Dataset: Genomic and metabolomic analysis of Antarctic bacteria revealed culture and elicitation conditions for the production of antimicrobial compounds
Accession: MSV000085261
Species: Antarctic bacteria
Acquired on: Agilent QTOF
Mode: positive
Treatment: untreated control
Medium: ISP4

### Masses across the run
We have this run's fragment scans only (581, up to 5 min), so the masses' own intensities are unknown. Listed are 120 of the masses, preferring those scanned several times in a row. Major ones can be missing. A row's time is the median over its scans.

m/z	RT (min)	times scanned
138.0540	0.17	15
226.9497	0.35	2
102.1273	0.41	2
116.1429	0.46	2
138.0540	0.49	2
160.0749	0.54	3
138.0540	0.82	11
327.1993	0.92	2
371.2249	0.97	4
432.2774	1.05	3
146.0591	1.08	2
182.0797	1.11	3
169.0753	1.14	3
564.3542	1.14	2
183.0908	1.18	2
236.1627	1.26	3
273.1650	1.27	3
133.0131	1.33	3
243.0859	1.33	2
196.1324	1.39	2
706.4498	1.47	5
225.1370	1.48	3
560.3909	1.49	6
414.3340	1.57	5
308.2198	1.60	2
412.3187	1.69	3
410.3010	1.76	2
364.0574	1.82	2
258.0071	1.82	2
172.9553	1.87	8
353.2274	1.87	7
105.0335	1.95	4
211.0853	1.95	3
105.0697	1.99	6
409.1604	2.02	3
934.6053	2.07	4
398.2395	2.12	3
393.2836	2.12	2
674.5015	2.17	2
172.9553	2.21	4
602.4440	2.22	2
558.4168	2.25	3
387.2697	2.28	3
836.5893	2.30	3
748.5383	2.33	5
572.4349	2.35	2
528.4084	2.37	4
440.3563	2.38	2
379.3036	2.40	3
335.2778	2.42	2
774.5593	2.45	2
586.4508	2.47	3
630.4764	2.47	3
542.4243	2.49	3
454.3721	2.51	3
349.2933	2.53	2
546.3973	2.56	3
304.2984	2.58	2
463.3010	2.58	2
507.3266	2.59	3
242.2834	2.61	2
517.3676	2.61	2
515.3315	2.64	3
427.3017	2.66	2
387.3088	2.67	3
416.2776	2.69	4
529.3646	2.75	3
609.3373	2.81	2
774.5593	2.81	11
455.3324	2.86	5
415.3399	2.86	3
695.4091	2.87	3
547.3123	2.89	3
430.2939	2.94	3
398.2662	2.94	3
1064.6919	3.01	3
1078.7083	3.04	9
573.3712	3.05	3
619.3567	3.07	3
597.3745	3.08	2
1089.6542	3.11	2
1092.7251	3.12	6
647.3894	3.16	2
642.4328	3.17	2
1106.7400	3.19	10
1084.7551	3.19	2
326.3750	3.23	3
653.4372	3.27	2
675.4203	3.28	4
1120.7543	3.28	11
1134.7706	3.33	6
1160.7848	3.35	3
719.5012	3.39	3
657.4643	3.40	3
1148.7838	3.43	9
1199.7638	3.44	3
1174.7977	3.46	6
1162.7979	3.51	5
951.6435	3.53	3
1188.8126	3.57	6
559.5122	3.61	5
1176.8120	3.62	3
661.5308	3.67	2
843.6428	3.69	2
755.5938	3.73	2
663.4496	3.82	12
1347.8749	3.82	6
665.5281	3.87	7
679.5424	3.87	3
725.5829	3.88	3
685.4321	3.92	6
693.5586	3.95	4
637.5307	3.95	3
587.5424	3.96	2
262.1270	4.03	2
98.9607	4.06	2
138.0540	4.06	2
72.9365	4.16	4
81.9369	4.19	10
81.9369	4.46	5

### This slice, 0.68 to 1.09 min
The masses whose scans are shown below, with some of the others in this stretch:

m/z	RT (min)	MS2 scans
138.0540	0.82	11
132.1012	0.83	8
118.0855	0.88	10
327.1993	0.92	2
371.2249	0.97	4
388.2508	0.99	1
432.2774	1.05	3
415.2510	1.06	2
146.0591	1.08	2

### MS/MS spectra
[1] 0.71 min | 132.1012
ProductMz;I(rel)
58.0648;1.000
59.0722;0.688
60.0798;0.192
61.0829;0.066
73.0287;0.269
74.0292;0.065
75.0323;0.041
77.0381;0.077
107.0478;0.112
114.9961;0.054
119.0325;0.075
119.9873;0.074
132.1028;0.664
Ion C6H14NO2+, likely [M+H]+ of C6H13NO2; structure open. Confidence 0.89.
Peak formulas, by exact mass:
132.1028 = precursor
73.0287 = C3H5O2+ loss of C3H9N
60.0798 = C3H10N+ loss of C3H4O2
58.0648 = C3H8N+ loss of C3H6O2
Ranked candidates for C6H13NO2 [M+H]+:
55% Beta-alanine betaine, C[N+](C)(C)CCC(=O)[O-]
45% none of these

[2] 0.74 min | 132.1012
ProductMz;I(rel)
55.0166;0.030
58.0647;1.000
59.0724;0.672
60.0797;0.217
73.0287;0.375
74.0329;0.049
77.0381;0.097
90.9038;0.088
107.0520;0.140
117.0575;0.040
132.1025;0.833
Ion formula C6H14NO2+; adduct and structure open. Confidence 1.00. Class: Organonitrogen compounds.
Peak formulas, by exact mass:
132.1025 = precursor
73.0287 = C3H5O2+ loss of C3H9N
60.0797 = C3H10N+ loss of C3H4O2
58.0647 = C3H8N+ loss of C3H6O2
Ranked candidates for C6H13NO2 [M+H]+:
44% Beta-alanine betaine, C[N+](C)(C)CCC(=O)[O-]
56% none of these

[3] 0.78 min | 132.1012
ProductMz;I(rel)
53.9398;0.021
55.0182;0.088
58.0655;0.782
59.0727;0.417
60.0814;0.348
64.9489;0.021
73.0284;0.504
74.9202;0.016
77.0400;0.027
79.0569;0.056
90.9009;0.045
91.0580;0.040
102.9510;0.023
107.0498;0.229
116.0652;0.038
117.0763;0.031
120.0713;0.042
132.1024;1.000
Ion C6H14NO2+, likely [M+H]+ of C6H13NO2; structure open. Confidence 0.89.
Peak formulas, by exact mass:
132.1024 = precursor
73.0284 = C3H5O2+ loss of C3H9N
60.0814 = C3H10N+ loss of C3H4O2
58.0655 = C3H8N+ loss of C3H6O2
55.0182 = C3H3O+
Ranked candidates for C6H13NO2 [M+H]+:
55% Beta-alanine betaine, C[N+](C)(C)CCC(=O)[O-]
45% none of these

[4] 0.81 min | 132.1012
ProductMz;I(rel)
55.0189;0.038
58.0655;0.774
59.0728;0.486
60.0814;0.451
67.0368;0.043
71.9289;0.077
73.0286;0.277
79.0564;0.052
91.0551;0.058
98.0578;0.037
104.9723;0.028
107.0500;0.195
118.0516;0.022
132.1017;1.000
Ion C6H14NO2+, likely [M+H]+ of C6H13NO2; structure open. Confidence 0.89.
Peak formulas, by exact mass:
132.1017 = precursor
73.0286 = C3H5O2+ loss of C3H9N
60.0814 = C3H10N+ loss of C3H4O2
58.0655 = C3H8N+ loss of C3H6O2
55.0189 = C3H3O+
Ranked candidates for C6H13NO2 [M+H]+:
55% Beta-alanine betaine, C[N+](C)(C)CCC(=O)[O-]
45% none of these

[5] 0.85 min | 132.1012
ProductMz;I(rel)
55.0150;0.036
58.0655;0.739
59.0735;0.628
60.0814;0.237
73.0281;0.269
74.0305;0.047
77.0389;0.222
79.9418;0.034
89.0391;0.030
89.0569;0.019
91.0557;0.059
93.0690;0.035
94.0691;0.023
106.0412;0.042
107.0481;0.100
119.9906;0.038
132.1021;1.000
Ion formula C6H14NO2+; adduct and structure open. This scan alone may not settle the call. Confidence 0.98.
Peak formulas, by exact mass:
132.1021 = precursor
73.0281 = C3H5O2+ loss of C3H9N
60.0814 = C3H10N+ loss of C3H4O2
58.0655 = C3H8N+ loss of C3H6O2
Ranked candidates:
17% (2-hydroxy-3-oxopropyl)-trimethylazanium, C[N+](C)(C)CC(O)C=O as [M]+
13% Beta-alanine betaine, C[N+](C)(C)CCC(=O)[O-] as [M+H]+
70% none of these

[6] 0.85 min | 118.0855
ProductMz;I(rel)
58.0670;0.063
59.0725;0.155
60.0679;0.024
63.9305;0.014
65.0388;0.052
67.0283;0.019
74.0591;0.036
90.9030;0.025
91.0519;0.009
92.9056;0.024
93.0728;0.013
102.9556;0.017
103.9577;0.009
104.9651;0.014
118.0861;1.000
Ion formula C5H12NO2+; adduct and structure open. Confidence 0.94.
Peak formulas, by exact mass:
118.0861 = precursor
74.0591 = C3H8NO+ loss of C2H4O
65.0388 = C5H5+ loss of 2 H2O + NH3

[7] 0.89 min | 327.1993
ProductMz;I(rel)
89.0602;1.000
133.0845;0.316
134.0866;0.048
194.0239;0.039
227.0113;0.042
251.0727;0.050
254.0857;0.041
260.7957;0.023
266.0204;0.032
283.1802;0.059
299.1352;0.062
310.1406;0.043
Likely heptaethylene glycol, OCCOCCOCCOCCOCCOCCOCCO (C14H30O8, [M+H]+). This scan alone may not settle the call. Confidence 0.90.
Peak formulas, by exact mass:
133.0845 = C6H13O3+ from *CCOCCOCCO
89.0602 = C4H9O2+ from *CCOCCO
Ranked candidates for C14H30O8 [M+H]+:
90% heptaethylene glycol, OCCOCCOCCOCCOCCOCCOCCO
10% none of these

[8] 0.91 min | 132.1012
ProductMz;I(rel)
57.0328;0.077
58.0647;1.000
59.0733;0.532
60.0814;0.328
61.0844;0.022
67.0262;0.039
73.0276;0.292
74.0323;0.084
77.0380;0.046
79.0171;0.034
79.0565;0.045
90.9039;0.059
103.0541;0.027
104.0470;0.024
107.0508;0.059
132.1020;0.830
Ion formula C6H14NO2+; adduct and structure open. Confidence 1.00. Class: Organonitrogen compounds.
Peak formulas, by exact mass:
132.1020 = precursor
73.0276 = C3H5O2+ loss of C3H9N
60.0814 = C3H10N+ loss of C3H4O2
58.0647 = C3H8N+ loss of C3H6O2
57.0328 = C3H5O+ loss of C3H9NO
Ranked candidates for C6H13NO2 [M+H]+:
44% Beta-alanine betaine, C[N+](C)(C)CCC(=O)[O-]
56% none of these

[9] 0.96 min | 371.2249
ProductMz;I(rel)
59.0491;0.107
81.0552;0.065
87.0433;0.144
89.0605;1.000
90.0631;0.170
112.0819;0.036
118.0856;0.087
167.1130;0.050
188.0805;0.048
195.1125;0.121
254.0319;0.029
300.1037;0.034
Likely Octaethylene glycol, OCCOCCOCCOCCOCCOCCOCCOCCO (C16H34O9, [M+H]+). This scan alone may not settle the call. Confidence 0.83.
Peak formulas, by exact mass:
89.0605 = C4H9O2+ from *CCOCCO
87.0433 = C4H7O2+
59.0491 = C3H7O+
Ranked candidates for C16H34O9 [M+H]+:
83% Octaethylene glycol, OCCOCCOCCOCCOCCOCCOCCOCCO
17% none of these

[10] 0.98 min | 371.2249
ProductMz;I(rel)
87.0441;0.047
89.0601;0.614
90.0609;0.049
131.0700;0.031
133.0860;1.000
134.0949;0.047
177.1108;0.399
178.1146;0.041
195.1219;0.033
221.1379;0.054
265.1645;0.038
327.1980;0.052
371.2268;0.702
Ion formula C16H35O9+; adduct and structure open. Confidence 0.99. Class: Organooxygen compounds.
Peak formulas, by exact mass:
371.2268 = precursor
327.1980 = C14H31O8+ loss of C2H4O
221.1379 = C10H21O5+
177.1108 = C8H17O4+
133.0860 = C6H13O3+
89.0601 = C4H9O2+
87.0441 = C4H7O2+

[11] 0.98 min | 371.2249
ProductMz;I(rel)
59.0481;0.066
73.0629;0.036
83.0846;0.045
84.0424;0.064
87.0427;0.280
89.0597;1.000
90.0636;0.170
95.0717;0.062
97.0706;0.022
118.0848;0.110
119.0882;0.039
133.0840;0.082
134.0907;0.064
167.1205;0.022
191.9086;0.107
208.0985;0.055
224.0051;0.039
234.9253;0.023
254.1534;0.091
Likely Octaethylene glycol, OCCOCCOCCOCCOCCOCCOCCOCCO (C16H34O9, [M+H]+). Confidence 0.83. Class: Organooxygen compounds. This scan alone may not settle the call.
Peak formulas, by exact mass:
133.0840 = C6H13O3+ from *CCOCCOCCO
89.0597 = C4H9O2+ from *CCOCCO
87.0427 = C4H7O2+
83.0846 = C6H11+
59.0481 = C3H7O+
Ranked candidates for C16H34O9 [M+H]+:
83% Octaethylene glycol, OCCOCCOCCOCCOCCOCCOCCOCCO
17% none of these

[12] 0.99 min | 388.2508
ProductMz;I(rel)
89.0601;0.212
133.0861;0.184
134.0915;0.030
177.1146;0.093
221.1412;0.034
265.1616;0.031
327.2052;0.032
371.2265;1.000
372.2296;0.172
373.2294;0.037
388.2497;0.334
Elutes with scan 9, and the two masses fit one molecule, C16H34O9, as [M+H]+ there and [M+NH4]+ here. Likely Octaethylene glycol, OCCOCCOCCOCCOCCOCCOCCOCCO (C16H34O9, [M+NH4]+). Confidence 0.90. Class: Organooxygen compounds.
Peak formulas, by exact mass:
388.2497 = precursor
371.2265 = C16H35O9+ loss of NH3
133.0861 = C6H13O3+ from *CCOCCOCCO
89.0601 = C4H9O2+ from *CCOCCO
Ranked candidates for C16H34O9 [M+NH4]+:
90% Octaethylene glycol, OCCOCCOCCOCCOCCOCCOCCOCCO
10% none of these

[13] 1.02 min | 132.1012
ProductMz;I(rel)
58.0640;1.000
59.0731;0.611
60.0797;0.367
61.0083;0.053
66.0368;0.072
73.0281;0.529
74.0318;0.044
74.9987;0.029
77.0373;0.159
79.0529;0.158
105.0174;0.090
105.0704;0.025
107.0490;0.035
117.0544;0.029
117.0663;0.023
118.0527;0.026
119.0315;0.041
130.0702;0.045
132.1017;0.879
Ion C6H14NO2+, likely [M+H]+ of C6H13NO2; structure open. Confidence 0.89.
Peak formulas, by exact mass:
132.1017 = precursor
79.0529 = C6H7+ loss of 2 H2O + NH3
73.0281 = C3H5O2+ loss of C3H9N
60.0797 = C3H10N+ loss of C3H4O2
58.0640 = C3H8N+ loss of C3H6O2
Ranked candidates for C6H13NO2 [M+H]+:
55% Beta-alanine betaine, C[N+](C)(C)CCC(=O)[O-]
45% none of these

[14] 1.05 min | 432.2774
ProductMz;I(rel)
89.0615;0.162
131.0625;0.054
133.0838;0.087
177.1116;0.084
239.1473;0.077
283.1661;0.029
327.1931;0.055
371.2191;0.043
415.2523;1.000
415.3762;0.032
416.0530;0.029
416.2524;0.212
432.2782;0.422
Likely Nonaethylene glycol, OCCOCCOCCOCCOCCOCCOCCOCCOCCO (C18H38O10, [M+NH4]+). Confidence 0.71. Class: Organooxygen compounds. This scan alone may not settle the call.
Peak formulas, by exact mass:
432.2782 = precursor
415.2523 = C18H39O10+ loss of NH3
239.1473 = C10H23O6+ from *OCCOCCOCCOCCOCCO
177.1116 = C8H17O4+ from *CCOCCOCCOCCO
133.0838 = C6H13O3+ from *CCOCCOCCO
Ranked candidates for C18H38O10 [M+NH4]+:
71% Nonaethylene glycol, OCCOCCOCCOCCOCCOCCOCCOCCOCCO
29% none of these

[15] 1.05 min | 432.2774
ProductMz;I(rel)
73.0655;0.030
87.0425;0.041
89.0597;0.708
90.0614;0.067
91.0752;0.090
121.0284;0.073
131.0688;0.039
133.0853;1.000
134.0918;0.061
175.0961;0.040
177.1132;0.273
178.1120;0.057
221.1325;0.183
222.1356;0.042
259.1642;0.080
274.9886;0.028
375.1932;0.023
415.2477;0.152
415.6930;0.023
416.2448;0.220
Ion formula C18H42NO10+; adduct and structure open. Confidence 1.00. Class: Organooxygen compounds.
Peak formulas, by exact mass:
416.2448 = C17H38NO10+ loss of CH4
221.1325 = C17H17+
177.1132 = C8H17O4+
133.0853 = C6H13O3+
121.0284 = C7H5O2+
91.0752 = C4H11O2+
89.0597 = C4H9O2+
87.0425 = C4H7O2+

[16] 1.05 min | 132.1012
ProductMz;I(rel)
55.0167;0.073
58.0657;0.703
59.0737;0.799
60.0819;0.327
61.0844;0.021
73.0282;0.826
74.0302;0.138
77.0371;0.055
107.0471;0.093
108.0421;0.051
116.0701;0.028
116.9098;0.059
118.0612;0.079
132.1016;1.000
Ion formula C6H14NO2+; adduct and structure open. Confidence 1.00. Class: Organonitrogen compounds.
Peak formulas, by exact mass:
132.1016 = precursor
73.0282 = C3H5O2+ loss of C3H9N
60.0819 = C3H10N+ loss of C3H4O2
58.0657 = C3H8N+ loss of C3H6O2
55.0167 = C3H3O+
Ranked candidates for C6H13NO2 [M+H]+:
44% Beta-alanine betaine, C[N+](C)(C)CCC(=O)[O-]
56% none of these

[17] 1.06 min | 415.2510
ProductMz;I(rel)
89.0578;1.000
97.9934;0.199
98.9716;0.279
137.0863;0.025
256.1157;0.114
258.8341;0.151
Appears at about the same time as scan 14, and together they fit one molecule, C18H38O10, as [M+NH4]+ there and [M+H]+ here. Tentatively Nonaethylene glycol, OCCOCCOCCOCCOCCOCCOCCOCCOCCO (C18H38O10, [M+H]+). This scan alone may not settle the call. Confidence 0.59.
Peak formulas, by exact mass:
89.0578 = C4H9O2+
Ranked candidates for C18H38O10 [M+H]+:
59% Nonaethylene glycol, OCCOCCOCCOCCOCCOCCOCCOCCOCCO
41% none of these

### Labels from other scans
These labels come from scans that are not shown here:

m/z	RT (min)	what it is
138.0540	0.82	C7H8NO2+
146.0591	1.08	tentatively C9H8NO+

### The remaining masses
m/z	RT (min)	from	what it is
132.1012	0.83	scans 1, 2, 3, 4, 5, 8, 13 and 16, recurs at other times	probably C6H13NO2 [M+H]+ (perhaps background, or a peak's tail)
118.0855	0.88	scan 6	C5H12NO2+
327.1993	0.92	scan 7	likely heptaethylene glycol, C14H30O8 [M+H]+, usually a lab contaminant
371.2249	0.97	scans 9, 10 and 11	likely Octaethylene glycol, C16H34O9 [M+H]+, usually a lab contaminant
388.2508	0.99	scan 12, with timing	probably [M+NH4]+ of the molecule that gives 371.2249 (likely Octaethylene glycol), usually a lab contaminant
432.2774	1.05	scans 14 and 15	likely Nonaethylene glycol, C18H38O10 [M+NH4]+, usually a lab contaminant
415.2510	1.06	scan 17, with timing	probably [M+H]+ of the molecule that gives 432.2774 (likely Nonaethylene glycol), usually a lab contaminant

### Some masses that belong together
- At 0.97 min, 2 masses probably come from one molecule, likely Octaethylene glycol (C16H34O9), usually a lab contaminant: 371.2249 [M+H]+ and 388.2508 [M+NH4]+.
- At 1.05 min, 2 masses probably come from one molecule, likely Nonaethylene glycol (C18H38O10), usually a lab contaminant: 432.2774 [M+NH4]+ and 415.2510 [M+H]+.